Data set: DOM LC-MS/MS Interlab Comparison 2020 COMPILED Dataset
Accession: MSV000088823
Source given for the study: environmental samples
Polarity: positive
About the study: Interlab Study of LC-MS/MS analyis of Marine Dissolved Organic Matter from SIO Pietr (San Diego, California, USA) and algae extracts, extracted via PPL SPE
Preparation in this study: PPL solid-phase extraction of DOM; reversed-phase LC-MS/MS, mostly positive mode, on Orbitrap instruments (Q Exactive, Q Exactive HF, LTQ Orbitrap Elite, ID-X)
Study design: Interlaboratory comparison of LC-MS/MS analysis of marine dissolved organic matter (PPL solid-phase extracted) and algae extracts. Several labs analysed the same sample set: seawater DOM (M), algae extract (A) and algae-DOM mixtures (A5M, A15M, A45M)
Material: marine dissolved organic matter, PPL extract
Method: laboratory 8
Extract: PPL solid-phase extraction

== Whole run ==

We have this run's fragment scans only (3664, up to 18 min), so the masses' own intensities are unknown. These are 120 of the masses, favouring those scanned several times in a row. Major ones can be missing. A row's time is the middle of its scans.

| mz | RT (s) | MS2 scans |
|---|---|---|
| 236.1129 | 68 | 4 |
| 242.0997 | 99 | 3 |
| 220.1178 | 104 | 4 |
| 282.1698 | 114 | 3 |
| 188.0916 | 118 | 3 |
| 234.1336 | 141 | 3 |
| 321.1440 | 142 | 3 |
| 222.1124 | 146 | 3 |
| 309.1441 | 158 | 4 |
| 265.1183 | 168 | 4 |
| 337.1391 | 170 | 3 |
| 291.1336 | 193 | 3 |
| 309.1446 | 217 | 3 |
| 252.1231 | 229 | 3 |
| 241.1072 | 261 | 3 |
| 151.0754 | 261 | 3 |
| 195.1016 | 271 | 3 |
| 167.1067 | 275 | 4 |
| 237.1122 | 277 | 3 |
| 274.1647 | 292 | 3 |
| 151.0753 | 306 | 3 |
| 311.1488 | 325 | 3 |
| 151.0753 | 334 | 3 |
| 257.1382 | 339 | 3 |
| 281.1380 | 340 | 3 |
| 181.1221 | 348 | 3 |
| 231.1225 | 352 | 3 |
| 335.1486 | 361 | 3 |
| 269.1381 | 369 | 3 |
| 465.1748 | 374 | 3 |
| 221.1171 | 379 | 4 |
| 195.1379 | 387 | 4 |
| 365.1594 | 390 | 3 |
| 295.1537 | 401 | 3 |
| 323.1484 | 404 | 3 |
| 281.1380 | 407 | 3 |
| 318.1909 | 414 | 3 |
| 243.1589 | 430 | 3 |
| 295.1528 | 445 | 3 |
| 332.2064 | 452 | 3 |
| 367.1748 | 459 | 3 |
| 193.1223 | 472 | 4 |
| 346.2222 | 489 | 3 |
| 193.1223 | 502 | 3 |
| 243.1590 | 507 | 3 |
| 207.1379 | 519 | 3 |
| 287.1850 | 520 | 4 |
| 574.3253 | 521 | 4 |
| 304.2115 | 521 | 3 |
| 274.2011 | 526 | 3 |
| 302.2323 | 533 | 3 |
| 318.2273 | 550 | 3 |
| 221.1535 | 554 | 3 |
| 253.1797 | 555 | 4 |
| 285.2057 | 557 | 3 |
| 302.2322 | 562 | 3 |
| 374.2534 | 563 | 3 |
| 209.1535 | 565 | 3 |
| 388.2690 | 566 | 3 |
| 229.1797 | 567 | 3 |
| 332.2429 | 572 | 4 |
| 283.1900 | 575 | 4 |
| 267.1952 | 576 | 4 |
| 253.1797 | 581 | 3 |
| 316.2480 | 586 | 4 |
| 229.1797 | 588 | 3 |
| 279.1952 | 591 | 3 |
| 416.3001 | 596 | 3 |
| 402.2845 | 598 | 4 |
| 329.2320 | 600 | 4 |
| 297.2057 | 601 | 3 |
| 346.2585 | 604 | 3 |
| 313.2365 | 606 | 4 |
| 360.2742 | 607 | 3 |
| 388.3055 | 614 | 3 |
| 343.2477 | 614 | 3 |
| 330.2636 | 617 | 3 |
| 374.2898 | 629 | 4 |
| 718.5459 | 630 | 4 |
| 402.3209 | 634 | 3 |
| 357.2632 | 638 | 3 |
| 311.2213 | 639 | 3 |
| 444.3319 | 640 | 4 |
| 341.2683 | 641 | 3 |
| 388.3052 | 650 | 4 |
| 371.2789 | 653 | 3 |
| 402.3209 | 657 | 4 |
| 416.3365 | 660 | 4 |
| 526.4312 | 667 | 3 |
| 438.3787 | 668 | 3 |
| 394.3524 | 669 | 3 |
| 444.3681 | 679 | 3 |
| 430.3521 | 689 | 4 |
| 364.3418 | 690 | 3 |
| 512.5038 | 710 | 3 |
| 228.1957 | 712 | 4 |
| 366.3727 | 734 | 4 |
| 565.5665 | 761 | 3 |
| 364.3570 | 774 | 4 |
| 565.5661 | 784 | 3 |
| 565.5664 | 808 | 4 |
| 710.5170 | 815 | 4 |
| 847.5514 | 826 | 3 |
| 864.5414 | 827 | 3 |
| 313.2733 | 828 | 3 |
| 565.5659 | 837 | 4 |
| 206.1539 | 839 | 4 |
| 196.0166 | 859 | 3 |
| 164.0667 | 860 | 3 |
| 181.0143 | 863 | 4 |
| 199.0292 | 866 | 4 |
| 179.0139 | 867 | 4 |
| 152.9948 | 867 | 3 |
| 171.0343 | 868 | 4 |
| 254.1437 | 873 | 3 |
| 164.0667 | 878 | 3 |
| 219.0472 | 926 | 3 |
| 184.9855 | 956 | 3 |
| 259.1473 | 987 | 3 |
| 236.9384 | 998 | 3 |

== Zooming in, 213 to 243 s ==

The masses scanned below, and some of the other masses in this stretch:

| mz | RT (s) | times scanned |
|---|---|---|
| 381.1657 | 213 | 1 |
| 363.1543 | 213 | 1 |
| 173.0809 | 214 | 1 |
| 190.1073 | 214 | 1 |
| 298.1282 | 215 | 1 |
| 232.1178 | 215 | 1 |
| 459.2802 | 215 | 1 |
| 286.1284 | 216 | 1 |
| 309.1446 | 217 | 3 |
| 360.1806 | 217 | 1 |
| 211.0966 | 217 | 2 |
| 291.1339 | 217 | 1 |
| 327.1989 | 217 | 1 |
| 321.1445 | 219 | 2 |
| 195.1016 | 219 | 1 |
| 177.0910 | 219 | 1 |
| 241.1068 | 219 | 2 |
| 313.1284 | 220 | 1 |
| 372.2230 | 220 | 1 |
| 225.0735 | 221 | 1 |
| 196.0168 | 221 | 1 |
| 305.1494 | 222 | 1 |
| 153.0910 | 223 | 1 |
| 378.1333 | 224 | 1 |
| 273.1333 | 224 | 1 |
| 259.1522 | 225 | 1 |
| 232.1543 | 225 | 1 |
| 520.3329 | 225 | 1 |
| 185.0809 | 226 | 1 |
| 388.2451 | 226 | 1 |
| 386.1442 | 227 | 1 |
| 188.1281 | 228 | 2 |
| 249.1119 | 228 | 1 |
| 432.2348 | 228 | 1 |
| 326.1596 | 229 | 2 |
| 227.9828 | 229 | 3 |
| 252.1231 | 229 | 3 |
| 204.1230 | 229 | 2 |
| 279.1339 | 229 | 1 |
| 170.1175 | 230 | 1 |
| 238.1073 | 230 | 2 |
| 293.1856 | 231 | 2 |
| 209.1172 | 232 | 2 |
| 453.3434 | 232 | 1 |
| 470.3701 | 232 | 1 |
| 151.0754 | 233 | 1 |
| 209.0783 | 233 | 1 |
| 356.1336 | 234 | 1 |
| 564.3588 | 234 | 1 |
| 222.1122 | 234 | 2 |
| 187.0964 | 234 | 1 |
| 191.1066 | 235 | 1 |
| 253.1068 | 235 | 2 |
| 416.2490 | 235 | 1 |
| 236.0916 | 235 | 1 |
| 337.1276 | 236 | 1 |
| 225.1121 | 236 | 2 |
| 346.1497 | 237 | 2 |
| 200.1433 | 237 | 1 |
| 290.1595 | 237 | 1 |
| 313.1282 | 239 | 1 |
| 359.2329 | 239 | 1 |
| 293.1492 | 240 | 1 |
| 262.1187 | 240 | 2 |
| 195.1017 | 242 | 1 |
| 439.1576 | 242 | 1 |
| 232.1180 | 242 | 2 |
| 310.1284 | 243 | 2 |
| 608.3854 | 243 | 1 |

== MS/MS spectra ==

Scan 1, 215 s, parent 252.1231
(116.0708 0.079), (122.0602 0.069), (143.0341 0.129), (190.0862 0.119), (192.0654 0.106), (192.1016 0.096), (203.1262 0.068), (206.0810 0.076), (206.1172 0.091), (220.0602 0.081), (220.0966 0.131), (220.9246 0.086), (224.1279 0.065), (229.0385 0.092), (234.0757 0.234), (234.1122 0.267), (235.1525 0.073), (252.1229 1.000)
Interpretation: The ion is C13H18NO4+. Confidence 0.96.
Peaks:
  252.1229 = precursor
  234.1122 = C13H16NO3+ (loss of H2O)
  224.1279 = C12H18NO3+ (loss of CO)
  220.0966 = C12H14NO3+ (loss of CH4O)
  206.1172 = C12H16NO2+ (loss of CH2O2)
  206.0810 = C11H12NO3+ (loss of C2H6O)
  192.1016 = C11H14NO2+ (loss of C2H4O2)
  192.0654 = C10H10NO3+ (loss of C3H8O)
  190.0862 = C11H12NO2+ (loss of C2H6O2)
  143.0341 = C6H7O4+
  122.0602 = C7H8NO+
  116.0708 = C5H10NO2+

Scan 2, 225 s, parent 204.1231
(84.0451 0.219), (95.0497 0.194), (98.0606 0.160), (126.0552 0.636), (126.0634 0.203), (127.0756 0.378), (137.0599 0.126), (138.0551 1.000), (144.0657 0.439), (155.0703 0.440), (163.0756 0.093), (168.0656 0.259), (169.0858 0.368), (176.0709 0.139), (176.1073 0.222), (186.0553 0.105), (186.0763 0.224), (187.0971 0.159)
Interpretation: The ion is C9H18NO4+. Confidence 0.95.
Peaks:
  187.0971 = C9H15O4+ (loss of NH3)
  169.0858 = C9H13O3+ (loss of H2O + NH3)
  155.0703 = C8H11O3+
  144.0657 = C6H10NO3+ (loss of C3H8O)
  138.0551 = C7H8NO2+
  137.0599 = C8H9O2+
  127.0756 = C7H11O2+ (loss of C2H7NO2)
  126.0552 = C6H8NO2+
  98.0606 = C5H8NO+
  95.0497 = C6H7O+
  84.0451 = C4H6NO+

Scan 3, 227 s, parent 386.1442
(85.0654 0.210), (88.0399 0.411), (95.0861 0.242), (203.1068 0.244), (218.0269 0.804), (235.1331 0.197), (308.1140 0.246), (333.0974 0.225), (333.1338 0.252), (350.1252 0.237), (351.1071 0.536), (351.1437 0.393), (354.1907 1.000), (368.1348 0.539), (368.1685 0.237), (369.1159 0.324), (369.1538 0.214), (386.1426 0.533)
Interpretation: Tentative composition C17H24NO9+. Confidence 0.52.
Peaks:
  386.1426 = precursor
  368.1348 = C17H22NO8+ (loss of H2O)
  350.1252 = C17H20NO7+ (loss of 2 H2O)
  333.0974 = C17H17O7+ (loss of 2 H2O + NH3)
  308.1140 = C15H18NO6+ (loss of C2H6O3)
  235.1331 = C14H19O3+
  203.1068 = C13H15O2+
  95.0861 = C7H11+
  88.0399 = C3H6NO2+
  85.0654 = C5H9O+

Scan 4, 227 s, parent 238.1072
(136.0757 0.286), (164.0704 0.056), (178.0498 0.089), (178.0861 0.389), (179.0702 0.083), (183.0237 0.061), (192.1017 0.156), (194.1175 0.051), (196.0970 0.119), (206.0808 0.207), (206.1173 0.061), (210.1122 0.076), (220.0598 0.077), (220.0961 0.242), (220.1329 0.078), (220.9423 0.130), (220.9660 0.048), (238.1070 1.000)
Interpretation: C12H16NO4+; most likely C12H15NO4 as [M+H]+. No structure assigned. Confidence 0.85.
Peaks:
  238.1070 = precursor
  210.1122 = C11H16NO3+ (loss of CO)
  206.0808 = C11H12NO3+ (loss of CH4O)
  196.0970 = C10H14NO3+ (loss of C2H2O)
  194.1175 = C11H16NO2+ (loss of CO2)
  192.1017 = C11H14NO2+ (loss of CH2O2)
  179.0702 = C10H11O3+ (loss of C2H5NO)
  178.0861 = C10H12NO2+ (loss of C2H4O2)
  178.0498 = C9H8NO3+ (loss of C3H8O)
  164.0704 = C9H10NO2+ (loss of C3H6O2)
  136.0757 = C8H10NO+

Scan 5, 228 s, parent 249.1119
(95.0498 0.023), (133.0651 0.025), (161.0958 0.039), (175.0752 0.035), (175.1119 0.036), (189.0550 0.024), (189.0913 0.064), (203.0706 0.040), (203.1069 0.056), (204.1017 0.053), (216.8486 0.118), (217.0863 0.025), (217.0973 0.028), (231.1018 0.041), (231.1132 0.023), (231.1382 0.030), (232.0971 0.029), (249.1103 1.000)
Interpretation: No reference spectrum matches. No formula scored well. Precursor loses H2O to 231.1018, CH2O2 to 203.1069, C2H6O to 203.0706, C2H4O2 to 189.0913. Small ions: 95.0498 C6H7O+.

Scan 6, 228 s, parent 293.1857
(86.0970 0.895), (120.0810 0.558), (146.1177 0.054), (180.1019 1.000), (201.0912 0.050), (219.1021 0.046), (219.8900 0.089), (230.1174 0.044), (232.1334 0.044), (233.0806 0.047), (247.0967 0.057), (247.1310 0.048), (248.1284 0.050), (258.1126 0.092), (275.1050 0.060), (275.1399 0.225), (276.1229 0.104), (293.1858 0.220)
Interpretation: Tentatively COC(=O)C(Cc1ccccc1)NC(=O)C(N)CC(C)C or a related isomer (C16H24N2O3, [M+H]+). Confidence 0.52. Likely class: Carboxylic acids and derivatives.
Peaks:
  293.1858 = precursor
  248.1284 = C14H18NO3+ (loss of C2H7N)
  232.1334 = C14H18NO2+ (loss of C2H7NO)
  230.1174 = C14H16NO2+
  219.1021 = C13H15O3+ (loss of C3H10N2)
  201.0912 = C13H13O2+
  180.1019 = C10H14NO2+
  146.1177 = C7H16NO2+
  120.0810 = C8H10N+
  86.0970 = C5H12N+
Candidates for C16H24N2O3 [M+H]+, with the chance of each:
  COC(=O)C(Cc1ccccc1)NC(=O)C(N)CC(C)C (0.21)
  other (0.79)

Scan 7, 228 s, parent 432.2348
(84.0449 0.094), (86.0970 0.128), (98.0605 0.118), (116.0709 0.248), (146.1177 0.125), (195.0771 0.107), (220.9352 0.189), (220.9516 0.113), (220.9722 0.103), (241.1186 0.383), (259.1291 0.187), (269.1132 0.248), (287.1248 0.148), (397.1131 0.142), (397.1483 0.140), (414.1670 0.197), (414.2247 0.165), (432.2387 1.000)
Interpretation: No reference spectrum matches. Tentative formulas, best first: C19H34N3O8+ 0.10. Precursor loses H2O to 414.2247. Small ions: 146.1177 C7H16NO2+, 116.0709 C5H10NO2+, 98.0605 C5H8NO+, 86.0970 C5H12N+, 84.0449 C4H6NO+.

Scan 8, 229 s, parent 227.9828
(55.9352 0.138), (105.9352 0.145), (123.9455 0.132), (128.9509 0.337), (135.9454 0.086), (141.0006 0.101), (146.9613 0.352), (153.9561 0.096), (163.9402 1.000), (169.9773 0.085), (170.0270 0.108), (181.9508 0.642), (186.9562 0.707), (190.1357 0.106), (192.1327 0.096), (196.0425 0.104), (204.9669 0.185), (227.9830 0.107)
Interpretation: Reads as inorganic or metal-containing ion. Confidence 0.80.

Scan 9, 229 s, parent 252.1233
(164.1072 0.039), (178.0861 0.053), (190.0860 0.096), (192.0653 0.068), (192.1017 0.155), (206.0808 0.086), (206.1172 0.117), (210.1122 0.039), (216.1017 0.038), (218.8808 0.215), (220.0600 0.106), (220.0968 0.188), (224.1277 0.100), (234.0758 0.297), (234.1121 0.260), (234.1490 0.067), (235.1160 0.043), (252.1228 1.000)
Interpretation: C13H18NO4+; most likely C13H17NO4 as [M+H]+. No structure assigned. Confidence 0.87.
Peaks:
  252.1228 = precursor
  234.1121 = C13H16NO3+ (loss of H2O)
  224.1277 = C12H18NO3+ (loss of CO)
  220.0968 = C12H14NO3+ (loss of CH4O)
  216.1017 = C13H14NO2+ (loss of 2 H2O)
  210.1122 = C11H16NO3+ (loss of C2H2O)
  206.1172 = C12H16NO2+ (loss of CH2O2)
  206.0808 = C11H12NO3+ (loss of C2H6O)
  192.1017 = C11H14NO2+ (loss of C2H4O2)
  192.0653 = C10H10NO3+ (loss of C3H8O)
  190.0860 = C11H12NO2+ (loss of C2H6O2)
  178.0861 = C10H12NO2+ (loss of C3H6O2)
  164.1072 = C10H14NO+ (loss of C3H4O3)

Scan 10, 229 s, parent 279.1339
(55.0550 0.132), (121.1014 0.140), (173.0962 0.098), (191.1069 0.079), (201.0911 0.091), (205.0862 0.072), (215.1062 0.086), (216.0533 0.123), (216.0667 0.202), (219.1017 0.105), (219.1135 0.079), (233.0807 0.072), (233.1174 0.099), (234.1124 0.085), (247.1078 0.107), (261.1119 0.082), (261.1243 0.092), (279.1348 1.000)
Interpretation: The ion is C14H19N2O4+. This scan alone may not settle the call. Confidence 0.93.
Peaks:
  279.1348 = precursor
  261.1243 = C14H17N2O3+ (loss of H2O)
  247.1078 = C13H15N2O3+ (loss of CH4O)
  234.1124 = C13H16NO3+ (loss of CH3NO)
  233.0807 = C13H13O4+ (loss of CH6N2)
  219.1135 = C12H15N2O2+ (loss of C2H4O2)
  219.1017 = C13H15O3+ (loss of CH4N2O)
  216.0667 = C12H10NO3+
  205.0862 = C12H13O3+ (loss of C2H6N2O)
  201.0911 = C13H13O2+ (loss of CH6N2O2)
  191.1069 = C12H15O2+ (loss of C2H4N2O2)
  173.0962 = C12H13O+
  121.1014 = C9H13+
  55.0550 = C4H7+

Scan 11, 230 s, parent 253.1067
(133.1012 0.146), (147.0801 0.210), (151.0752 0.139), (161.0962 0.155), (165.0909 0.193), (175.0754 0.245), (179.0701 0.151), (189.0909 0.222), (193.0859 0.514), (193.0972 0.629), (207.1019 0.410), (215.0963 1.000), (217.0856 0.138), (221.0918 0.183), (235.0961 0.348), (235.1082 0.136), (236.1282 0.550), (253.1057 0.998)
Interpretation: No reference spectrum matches. No formula scored well. Precursor loses H2O to 235.0961, CH2O2 to 207.1019, C2H4O2 to 193.0859, CH2O2 + H2O to 189.0909. Small ions: 133.1012 C10H13+.

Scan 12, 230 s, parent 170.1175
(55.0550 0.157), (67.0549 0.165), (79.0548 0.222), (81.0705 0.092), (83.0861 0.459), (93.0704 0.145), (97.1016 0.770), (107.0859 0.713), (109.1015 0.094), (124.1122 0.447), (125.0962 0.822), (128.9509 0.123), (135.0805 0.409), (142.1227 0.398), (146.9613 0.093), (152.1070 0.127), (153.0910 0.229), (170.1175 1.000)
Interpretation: The ion is C9H16NO2+. Confidence 1.00.
Peaks:
  170.1175 = precursor
  153.0910 = C9H13O2+ (loss of NH3)
  152.1070 = C9H14NO+ (loss of H2O)
  142.1227 = C8H16NO+ (loss of CO)
  135.0805 = C9H11O+ (loss of H2O + NH3)
  125.0962 = C8H13O+ (loss of CH3NO)
  124.1122 = C8H14N+ (loss of CH2O2)
  109.1015 = C8H13+ (loss of CH3NO2)
  107.0859 = C8H11+ (loss of CH5NO2)
  97.1016 = C7H13+ (loss of C2H3NO2)
  93.0704 = C7H9+ (loss of C2H7NO2)
  83.0861 = C6H11+ (loss of C3H5NO2)
  81.0705 = C6H9+ (loss of C3H7NO2)
  79.0548 = C6H7+ (loss of C3H9NO2)
  67.0549 = C5H7+
  55.0550 = C4H7+

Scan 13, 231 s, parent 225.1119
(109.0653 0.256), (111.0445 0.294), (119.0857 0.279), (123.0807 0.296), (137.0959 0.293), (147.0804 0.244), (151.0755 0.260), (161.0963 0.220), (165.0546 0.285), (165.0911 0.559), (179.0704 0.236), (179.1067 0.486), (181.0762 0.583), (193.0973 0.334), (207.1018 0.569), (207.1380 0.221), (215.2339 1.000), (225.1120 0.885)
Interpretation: C12H17O4+; most likely C12H16O4 as [M+H]+. No structure assigned. Confidence 0.84.
Peaks:
  225.1120 = precursor
  207.1018 = C12H15O3+ (loss of H2O)
  179.1067 = C11H15O2+ (loss of CH2O2)
  179.0704 = C10H11O3+ (loss of C2H6O)
  165.0911 = C10H13O2+ (loss of C2H4O2)
  165.0546 = C9H9O3+ (loss of C3H8O)
  161.0963 = C11H13O+ (loss of CH2O2 + H2O)
  151.0755 = C9H11O2+ (loss of C3H6O2)
  147.0804 = C10H11O+ (loss of C2H6O3)
  137.0959 = C9H13O+ (loss of C3H4O3)
  123.0807 = C8H11O+
  119.0857 = C9H11+
  111.0445 = C6H7O2+
  109.0653 = C7H9O+

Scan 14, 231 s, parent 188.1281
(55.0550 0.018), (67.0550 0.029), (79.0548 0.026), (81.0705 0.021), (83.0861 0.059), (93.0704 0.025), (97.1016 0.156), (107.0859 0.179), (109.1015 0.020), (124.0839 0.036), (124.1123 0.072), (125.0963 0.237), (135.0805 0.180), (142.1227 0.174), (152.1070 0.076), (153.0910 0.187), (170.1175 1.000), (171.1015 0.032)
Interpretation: [M+H]+ of C9H17NO3; best candidate, uncertain: 9-amino-9-oxononanoic acid, NC(=O)CCCCCCCC(=O)O. Confidence 0.53. Likely class: Fatty Acyls.
Peaks:
  170.1175 = C9H16NO2+ (loss of H2O)
  153.0910 = C9H13O2+ (loss of H2O + NH3)
  152.1070 = C9H14NO+ (loss of 2 H2O)
  142.1227 = C8H16NO+ (loss of CH2O2)
  135.0805 = C9H11O+ (loss of 2 H2O + NH3)
  125.0963 = C8H13O+ (loss of CH5NO2)
  124.1123 = C8H14N+ (loss of CH2O2 + H2O)
  107.0859 = C8H11+
  97.1016 = C7H13+ (loss of C2H5NO3)
  83.0861 = C6H11+
Candidates for C9H17NO3 [M+H]+, with the chance of each:
  9-amino-9-oxononanoic acid, NC(=O)CCCCCCCC(=O)O (0.53)
  8-amino-7-oxononanoic acid, CC(N)C(=O)CCCCCC(=O)O (0.07)
  8-amino-2-methyl-8-oxooctanoic acid, CC(CCCCCC(N)=O)C(=O)O (0.05)
  other (0.35)

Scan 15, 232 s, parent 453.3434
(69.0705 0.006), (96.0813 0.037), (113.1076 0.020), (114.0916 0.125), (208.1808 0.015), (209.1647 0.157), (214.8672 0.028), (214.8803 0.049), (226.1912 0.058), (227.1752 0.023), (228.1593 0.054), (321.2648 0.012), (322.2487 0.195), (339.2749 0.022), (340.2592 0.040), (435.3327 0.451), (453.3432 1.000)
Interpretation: The ion is C24H45N4O4+. Confidence 0.99.
Peaks:
  453.3432 = precursor
  435.3327 = C24H43N4O3+ (loss of H2O)
  340.2592 = C18H34N3O3+
  322.2487 = C18H32N3O2+
  228.1593 = C12H22NO3+
  227.1752 = C12H23N2O2+
  226.1912 = C12H24N3O+
  209.1647 = C12H21N2O+
  114.0916 = C6H12NO+
  113.1076 = C6H13N2+
  96.0813 = C6H10N+

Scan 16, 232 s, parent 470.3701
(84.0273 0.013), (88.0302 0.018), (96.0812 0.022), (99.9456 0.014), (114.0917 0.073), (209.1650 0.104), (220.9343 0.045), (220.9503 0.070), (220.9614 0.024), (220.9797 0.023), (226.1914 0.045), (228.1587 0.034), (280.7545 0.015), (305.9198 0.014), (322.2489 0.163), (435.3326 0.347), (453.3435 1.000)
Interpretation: [M+NH4]+ of C24H44N4O4; best candidate, uncertain: O=C1CCCCCNC(=O)CCCCCNC(=O)CCCCCNC(=O)CCCCCN1. Confidence 0.61.
Peaks:
  453.3435 = C24H45N4O4+ (loss of NH3)
  435.3326 = C24H43N4O3+ (loss of H2O + NH3)
  322.2489 = C18H32N3O2+
  226.1914 = C12H24N3O+
  209.1650 = C12H21N2O+
  114.0917 = C6H12NO+
Candidates for C24H44N4O4 [M+NH4]+, with the chance of each:
  O=C1CCCCCNC(=O)CCCCCNC(=O)CCCCCNC(=O)CCCCCN1 (0.61)
  other (0.39)

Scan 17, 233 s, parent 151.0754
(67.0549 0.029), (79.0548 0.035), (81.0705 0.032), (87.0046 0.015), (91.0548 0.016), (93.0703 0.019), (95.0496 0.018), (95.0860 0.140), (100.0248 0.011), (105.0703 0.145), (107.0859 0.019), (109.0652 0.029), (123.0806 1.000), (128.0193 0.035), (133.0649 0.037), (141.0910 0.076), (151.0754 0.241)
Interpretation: The ion is C9H11O2+. Confidence 1.00.
Peaks:
  151.0754 = precursor
  123.0806 = C8H11O+ (loss of CO)
  105.0703 = C8H9+ (loss of CH2O2)
  95.0860 = C7H11+ (loss of C2O2)

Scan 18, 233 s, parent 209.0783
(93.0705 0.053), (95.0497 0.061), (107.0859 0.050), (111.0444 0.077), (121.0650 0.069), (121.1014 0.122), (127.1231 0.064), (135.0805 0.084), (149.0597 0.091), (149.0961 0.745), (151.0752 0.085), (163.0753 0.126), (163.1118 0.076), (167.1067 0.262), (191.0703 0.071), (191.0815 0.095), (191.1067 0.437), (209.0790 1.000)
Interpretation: Tentative composition C9H14NaO4+.

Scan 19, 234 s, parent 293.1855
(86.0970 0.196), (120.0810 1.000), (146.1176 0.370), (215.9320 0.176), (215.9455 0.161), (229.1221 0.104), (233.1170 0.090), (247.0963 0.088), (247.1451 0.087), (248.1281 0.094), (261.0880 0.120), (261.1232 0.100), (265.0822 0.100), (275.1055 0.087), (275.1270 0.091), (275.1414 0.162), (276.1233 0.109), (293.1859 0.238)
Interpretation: C16H25N2O3+; most likely C16H24N2O3 as [M+H]+. No structure assigned. Confidence 0.78. Likely class: Carboxylic acids and derivatives.
Peaks:
  293.1859 = precursor
  248.1281 = C14H18NO3+ (loss of C2H7N)
  247.1451 = C14H19N2O2+ (loss of C2H6O)
  233.1170 = C14H17O3+ (loss of C2H8N2)
  229.1221 = C15H17O2+
  146.1176 = C7H16NO2+
  120.0810 = C8H10N+
  86.0970 = C5H12N+
Candidates for C16H24N2O3 [M+H]+, with the chance of each:
  COC(=O)C(CC(C)C)NC(=O)C(N)Cc1ccccc1 (0.10)
  other (0.90)

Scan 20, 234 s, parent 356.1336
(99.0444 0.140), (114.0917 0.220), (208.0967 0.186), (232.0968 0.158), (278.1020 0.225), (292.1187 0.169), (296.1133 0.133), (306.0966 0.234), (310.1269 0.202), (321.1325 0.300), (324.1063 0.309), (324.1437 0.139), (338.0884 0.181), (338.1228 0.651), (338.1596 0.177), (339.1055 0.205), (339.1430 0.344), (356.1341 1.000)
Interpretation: Tentative composition C16H22NO8+. Another ion of the same compound would help confirm this.

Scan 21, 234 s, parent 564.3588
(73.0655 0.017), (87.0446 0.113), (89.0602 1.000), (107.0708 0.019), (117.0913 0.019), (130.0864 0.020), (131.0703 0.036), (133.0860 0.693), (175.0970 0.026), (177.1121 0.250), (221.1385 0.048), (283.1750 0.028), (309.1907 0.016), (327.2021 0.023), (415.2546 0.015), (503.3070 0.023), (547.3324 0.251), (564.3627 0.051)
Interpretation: Level 2: dodecaethylene glycol | C24H50O13 | [M+NH4]+ | OCCOCCOCCOCCOCCOCCOCCOCCOCCOCCOCCOCCO No standard was run, so an isomer is possible. Belongs to Organooxygen compounds.
Peaks:
  564.3627 = precursor
  547.3324 = C24H51O13+ (loss of NH3)
  503.3070 = C22H47O12+ (loss of C2H7NO)
  309.1907 = C14H29O7+
  221.1385 = C10H21O5+
  177.1121 = C8H17O4+
  175.0970 = C8H15O4+
  133.0860 = C6H13O3+
  131.0703 = C6H11O3+
  117.0913 = C6H13O2+
  89.0602 = C4H9O2+
  87.0446 = C4H7O2+
  73.0655 = C4H9O+

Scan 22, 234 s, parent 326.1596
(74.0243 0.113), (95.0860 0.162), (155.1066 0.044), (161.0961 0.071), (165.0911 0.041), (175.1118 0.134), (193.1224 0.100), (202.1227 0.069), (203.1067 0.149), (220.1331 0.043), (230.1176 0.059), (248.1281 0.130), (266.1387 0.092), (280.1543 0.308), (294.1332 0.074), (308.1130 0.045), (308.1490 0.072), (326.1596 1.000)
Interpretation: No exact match. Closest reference: 3-Pyrrolidineacetic acid, 2-carboxy-4-[(1Z,3E,5R)-5-carboxy-1-methyl-1,3-hexadien-1-yl]-, (2S,3S,4S)-, CC(=CC=CC(C)C(=O)O)C1CNC(C(=O)O)C1CC(=O)O ([M+H]+ 312.1442), shifted by +14.0157 (+CH2). Likely C16H23NO6, observed as [M+H]+. The formula is firmer than the structure.
Peaks:
  326.1596 = precursor
  308.1490 = C16H22NO5+ (loss of H2O)
  280.1543 = C15H22NO4+ (loss of CH2O2)
  266.1387 = C14H20NO4+ (loss of C2H4O2)
  248.1281 = C14H18NO3+ (loss of C2H6O3)
  230.1176 = C14H16NO2+
  220.1331 = C13H18NO2+
  203.1067 = C13H15O2+
  202.1227 = C13H16NO+
  193.1224 = C12H17O2+
  175.1118 = C12H15O+
  165.0911 = C10H13O2+
  161.0961 = C11H13O+
  155.1066 = C9H15O2+
  95.0860 = C7H11+

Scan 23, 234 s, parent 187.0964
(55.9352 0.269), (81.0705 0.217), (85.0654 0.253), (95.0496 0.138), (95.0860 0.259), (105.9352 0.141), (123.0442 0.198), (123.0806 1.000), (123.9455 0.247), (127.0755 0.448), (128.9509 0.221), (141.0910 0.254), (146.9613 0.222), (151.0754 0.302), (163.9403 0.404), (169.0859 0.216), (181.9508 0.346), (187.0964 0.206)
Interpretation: C9H15O4+; most likely C9H14O4 as [M+H]+. No structure assigned. Confidence 0.87.
Peaks:
  187.0964 = precursor
  169.0859 = C9H13O3+ (loss of H2O)
  151.0754 = C9H11O2+ (loss of 2 H2O)
  141.0910 = C8H13O2+ (loss of CH2O2)
  127.0755 = C7H11O2+ (loss of C2H4O2)
  123.0806 = C8H11O+ (loss of CH2O2 + H2O)
  123.0442 = C7H7O2+
  95.0860 = C7H11+ (loss of C2H4O4)
  95.0496 = C6H7O+ (loss of C3H8O3)
  85.0654 = C5H9O+
  81.0705 = C6H9+

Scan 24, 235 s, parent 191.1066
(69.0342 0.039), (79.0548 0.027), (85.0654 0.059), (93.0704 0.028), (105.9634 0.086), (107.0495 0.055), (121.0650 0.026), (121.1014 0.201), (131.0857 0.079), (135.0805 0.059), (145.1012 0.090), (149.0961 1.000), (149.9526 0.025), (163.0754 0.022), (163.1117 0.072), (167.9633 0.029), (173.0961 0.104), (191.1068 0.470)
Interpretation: The ion is C12H15O2+. Confidence 1.00.
Peaks:
  191.1068 = precursor
  173.0961 = C12H13O+ (loss of H2O)
  163.1117 = C11H15O+ (loss of CO)
  149.0961 = C10H13O+ (loss of C2H2O)
  145.1012 = C11H13+ (loss of CH2O2)
  135.0805 = C9H11O+ (loss of C3H4O)
  131.0857 = C10H11+ (loss of C2H4O2)
  121.1014 = C9H13+ (loss of C3H2O2)
  107.0495 = C7H7O+ (loss of C5H8O)
  85.0654 = C5H9O+

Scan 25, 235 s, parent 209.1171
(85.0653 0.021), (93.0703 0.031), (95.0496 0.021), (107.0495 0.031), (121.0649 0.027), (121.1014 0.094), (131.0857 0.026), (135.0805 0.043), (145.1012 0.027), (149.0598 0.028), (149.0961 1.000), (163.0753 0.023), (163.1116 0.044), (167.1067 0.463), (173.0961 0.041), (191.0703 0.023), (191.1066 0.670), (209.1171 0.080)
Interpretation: The ion is C12H17O3+. Confidence 1.00.
Peaks:
  209.1171 = precursor
  191.1066 = C12H15O2+ (loss of H2O)
  173.0961 = C12H13O+ (loss of 2 H2O)
  167.1067 = C10H15O2+ (loss of C2H2O)
  163.1116 = C11H15O+ (loss of CH2O2)
  149.0961 = C10H13O+ (loss of C2H4O2)
  135.0805 = C9H11O+ (loss of C3H6O2)
  121.1014 = C9H13+ (loss of C3H4O3)

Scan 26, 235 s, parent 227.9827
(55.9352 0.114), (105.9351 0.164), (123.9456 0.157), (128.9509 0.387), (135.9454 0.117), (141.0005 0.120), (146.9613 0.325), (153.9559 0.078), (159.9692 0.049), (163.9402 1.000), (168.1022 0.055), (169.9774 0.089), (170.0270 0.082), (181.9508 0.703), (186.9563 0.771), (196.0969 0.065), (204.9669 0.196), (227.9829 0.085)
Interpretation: Reads as inorganic or metal-containing ion. Confidence 0.80.

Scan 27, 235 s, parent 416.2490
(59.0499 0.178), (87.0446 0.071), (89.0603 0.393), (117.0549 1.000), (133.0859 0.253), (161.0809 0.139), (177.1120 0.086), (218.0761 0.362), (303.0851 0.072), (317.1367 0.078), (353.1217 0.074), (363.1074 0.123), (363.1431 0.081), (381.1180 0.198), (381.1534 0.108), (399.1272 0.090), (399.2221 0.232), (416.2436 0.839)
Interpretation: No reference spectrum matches. No formula scored well. Small ions: 161.0809 C7H13O4+, 133.0859 C6H13O3+, 117.0549 C5H9O3+, 89.0603 C4H9O2+, 87.0446 C4H7O2+.

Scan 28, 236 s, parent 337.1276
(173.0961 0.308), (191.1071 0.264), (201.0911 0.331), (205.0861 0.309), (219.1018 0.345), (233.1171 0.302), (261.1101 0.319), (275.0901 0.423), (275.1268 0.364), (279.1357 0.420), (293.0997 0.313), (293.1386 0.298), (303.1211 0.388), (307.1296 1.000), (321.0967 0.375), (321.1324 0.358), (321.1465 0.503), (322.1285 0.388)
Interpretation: Tentative composition C17H21O7+. May be an in-source fragment. Confidence 0.61.
Peaks:
  321.0967 = C16H17O7+ (loss of CH4)
  293.1386 = C16H21O5+ (loss of CO2)
  233.1171 = C14H17O3+
  219.1018 = C13H15O3+
  205.0861 = C12H13O3+
  201.0911 = C13H13O2+
  191.1071 = C12H15O2+
  173.0961 = C12H13O+

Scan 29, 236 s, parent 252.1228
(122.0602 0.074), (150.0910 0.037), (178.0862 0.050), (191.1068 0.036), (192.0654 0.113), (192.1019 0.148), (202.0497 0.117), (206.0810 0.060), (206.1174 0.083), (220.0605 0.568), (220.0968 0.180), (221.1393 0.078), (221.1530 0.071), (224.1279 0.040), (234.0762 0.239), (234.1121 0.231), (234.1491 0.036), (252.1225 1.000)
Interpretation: C13H18NO4+; most likely C13H17NO4 as [M+H]+. No structure assigned.

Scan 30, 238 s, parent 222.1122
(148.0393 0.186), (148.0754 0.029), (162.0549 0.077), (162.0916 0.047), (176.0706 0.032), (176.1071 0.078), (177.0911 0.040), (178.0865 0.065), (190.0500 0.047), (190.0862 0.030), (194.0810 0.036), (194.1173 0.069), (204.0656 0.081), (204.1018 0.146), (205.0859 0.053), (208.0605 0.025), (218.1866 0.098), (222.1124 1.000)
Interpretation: The ion is C12H16NO3+. Confidence 0.99.
Peaks:
  222.1124 = precursor
  205.0859 = C12H13O3+ (loss of NH3)
  204.1018 = C12H14NO2+ (loss of H2O)
  194.1173 = C11H16NO2+ (loss of CO)
  194.0810 = C10H12NO3+ (loss of C2H4)
  190.0862 = C11H12NO2+ (loss of CH4O)
  178.0865 = C10H12NO2+ (loss of C2H4O)
  177.0911 = C11H13O2+ (loss of CH3NO)
  176.1071 = C11H14NO+ (loss of CH2O2)
  176.0706 = C10H10NO2+ (loss of C2H6O)
  162.0916 = C10H12NO+ (loss of C2H4O2)
  162.0549 = C9H8NO2+ (loss of C3H8O)
  148.0754 = C9H10NO+ (loss of C3H6O2)
  148.0393 = C8H6NO2+ (loss of C4H10O)

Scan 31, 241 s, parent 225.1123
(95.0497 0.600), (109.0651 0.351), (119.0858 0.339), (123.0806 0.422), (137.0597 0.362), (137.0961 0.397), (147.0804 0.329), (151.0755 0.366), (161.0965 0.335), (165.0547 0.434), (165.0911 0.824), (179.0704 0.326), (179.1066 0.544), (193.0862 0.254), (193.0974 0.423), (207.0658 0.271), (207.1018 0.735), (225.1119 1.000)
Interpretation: The ion is C12H17O4+. Confidence 1.00.
Peaks:
  225.1119 = precursor
  207.1018 = C12H15O3+ (loss of H2O)
  193.0862 = C11H13O3+ (loss of CH4O)
  179.1066 = C11H15O2+ (loss of CH2O2)
  179.0704 = C10H11O3+ (loss of C2H6O)
  165.0911 = C10H13O2+ (loss of C2H4O2)
  165.0547 = C9H9O3+ (loss of C3H8O)
  161.0965 = C11H13O+ (loss of CH2O2 + H2O)
  151.0755 = C9H11O2+ (loss of C3H6O2)
  147.0804 = C10H11O+ (loss of C2H6O3)
  137.0961 = C9H13O+ (loss of C3H4O3)
  137.0597 = C8H9O2+ (loss of C4H8O2)
  123.0806 = C8H11O+
  119.0858 = C9H11+
  109.0651 = C7H9O+
  95.0497 = C6H7O+

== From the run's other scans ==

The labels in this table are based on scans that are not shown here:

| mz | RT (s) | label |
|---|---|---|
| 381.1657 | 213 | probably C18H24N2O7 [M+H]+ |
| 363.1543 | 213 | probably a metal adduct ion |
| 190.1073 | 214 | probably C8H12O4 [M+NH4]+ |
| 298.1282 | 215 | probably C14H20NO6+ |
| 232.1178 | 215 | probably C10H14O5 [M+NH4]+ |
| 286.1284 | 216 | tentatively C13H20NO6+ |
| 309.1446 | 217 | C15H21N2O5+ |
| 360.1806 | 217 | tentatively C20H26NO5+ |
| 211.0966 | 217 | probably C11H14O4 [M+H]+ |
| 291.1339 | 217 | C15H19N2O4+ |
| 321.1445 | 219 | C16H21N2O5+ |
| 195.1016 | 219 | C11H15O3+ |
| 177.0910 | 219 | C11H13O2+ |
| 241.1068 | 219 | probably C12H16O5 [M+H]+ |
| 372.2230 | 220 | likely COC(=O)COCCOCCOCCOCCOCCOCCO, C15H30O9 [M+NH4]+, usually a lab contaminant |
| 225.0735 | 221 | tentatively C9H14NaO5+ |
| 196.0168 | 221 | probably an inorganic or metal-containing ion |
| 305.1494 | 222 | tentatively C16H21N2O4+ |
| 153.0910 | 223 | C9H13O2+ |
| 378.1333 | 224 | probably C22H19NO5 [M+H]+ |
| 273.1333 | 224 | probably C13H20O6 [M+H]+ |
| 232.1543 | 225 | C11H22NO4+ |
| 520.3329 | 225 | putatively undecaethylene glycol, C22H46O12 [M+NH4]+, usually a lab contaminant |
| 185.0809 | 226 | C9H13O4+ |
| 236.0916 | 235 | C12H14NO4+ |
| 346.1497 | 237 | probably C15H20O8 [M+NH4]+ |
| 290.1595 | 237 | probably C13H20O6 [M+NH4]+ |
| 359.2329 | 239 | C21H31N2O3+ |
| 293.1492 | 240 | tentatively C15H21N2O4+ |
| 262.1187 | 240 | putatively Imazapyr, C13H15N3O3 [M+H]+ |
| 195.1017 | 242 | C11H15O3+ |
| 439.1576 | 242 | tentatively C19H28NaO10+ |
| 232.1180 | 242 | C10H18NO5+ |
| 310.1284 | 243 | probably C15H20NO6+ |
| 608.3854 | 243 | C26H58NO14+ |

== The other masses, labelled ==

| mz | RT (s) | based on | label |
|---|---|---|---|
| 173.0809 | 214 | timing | probably [M+H]+ of the molecule that gives 190.1073 (C8H12O4) |
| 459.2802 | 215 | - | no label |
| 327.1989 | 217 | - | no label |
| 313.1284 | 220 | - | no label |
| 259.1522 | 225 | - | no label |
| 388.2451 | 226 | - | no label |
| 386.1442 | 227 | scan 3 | tentatively C17H24NO9+ |
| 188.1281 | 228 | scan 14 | tentatively 9-amino-9-oxononanoic acid, C9H17NO3 [M+H]+ |
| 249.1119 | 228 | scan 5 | no label |
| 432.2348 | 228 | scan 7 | no label |
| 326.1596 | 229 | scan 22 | probably C16H23NO6 [M+H]+ |
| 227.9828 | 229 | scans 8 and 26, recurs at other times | probably an inorganic or metal-containing ion (perhaps background, or a peak's tail) |
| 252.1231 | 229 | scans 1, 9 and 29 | probably C13H17NO4 [M+H]+ |
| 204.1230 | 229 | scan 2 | C9H18NO4+ |
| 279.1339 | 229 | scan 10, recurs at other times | probably C14H19N2O4+ (perhaps background, or a peak's tail) |
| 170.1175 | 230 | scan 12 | C9H16NO2+ |
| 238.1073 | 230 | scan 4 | probably C12H15NO4 [M+H]+ |
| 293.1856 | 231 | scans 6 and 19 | tentatively COC(=O)C(Cc1ccccc1)NC(=O)C(N)CC(C)C or an isomer, C16H24N2O3 [M+H]+ |
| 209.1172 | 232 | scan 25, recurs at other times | C12H17O3+ (perhaps background, or a peak's tail) |
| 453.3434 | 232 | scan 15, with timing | probably [M+H]+ of the molecule that gives 470.3701 (tentatively O=C1CCCCCNC(=O)CCCCCNC(=O)CCCCCNC(=O)CCCCCN1), usually a lab contaminant |
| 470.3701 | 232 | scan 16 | tentatively O=C1CCCCCNC(=O)CCCCCNC(=O)CCCCCNC(=O)CCCCCN1, C24H44N4O4 [M+NH4]+, usually a lab contaminant |
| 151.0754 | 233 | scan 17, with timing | probably [M+H-2H2O]+ of the molecule that gives 187.0964 (C9H14O4) |
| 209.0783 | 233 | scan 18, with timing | probably [M+Na]+ of the molecule that gives 187.0964 (C9H14O4) |
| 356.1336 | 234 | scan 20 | tentatively C16H22NO8+ |
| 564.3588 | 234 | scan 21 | putatively dodecaethylene glycol, C24H50O13 [M+NH4]+, usually a lab contaminant |
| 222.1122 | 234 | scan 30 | C12H16NO3+ |
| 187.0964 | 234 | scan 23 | probably C9H14O4 [M+H]+ |
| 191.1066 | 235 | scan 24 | C12H15O2+ |
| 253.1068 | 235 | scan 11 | no label |
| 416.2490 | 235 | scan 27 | no label |
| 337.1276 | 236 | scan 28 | tentatively C17H21O7+ |
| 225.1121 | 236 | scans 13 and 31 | probably C12H16O4 [M+H]+ |
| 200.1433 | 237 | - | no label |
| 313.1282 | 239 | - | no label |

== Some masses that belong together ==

- At 214 s, 2 masses probably come from one molecule, C8H12O4: 190.1073 [M+NH4]+ and 173.0809 [M+H]+.
- At 232 s, 2 masses probably come from one molecule, tentatively O=C1CCCCCNC(=O)CCCCCNC(=O)CCCCCNC(=O)CCCCCN1 (C24H44N4O4), usually a lab contaminant: 470.3701 [M+NH4]+ and 453.3434 [M+H]+.
- At 234 s, 3 masses probably come from one molecule, C9H14O4: 187.0964 [M+H]+, 209.0783 [M+Na]+ and 151.0754 [M+H-2H2O]+.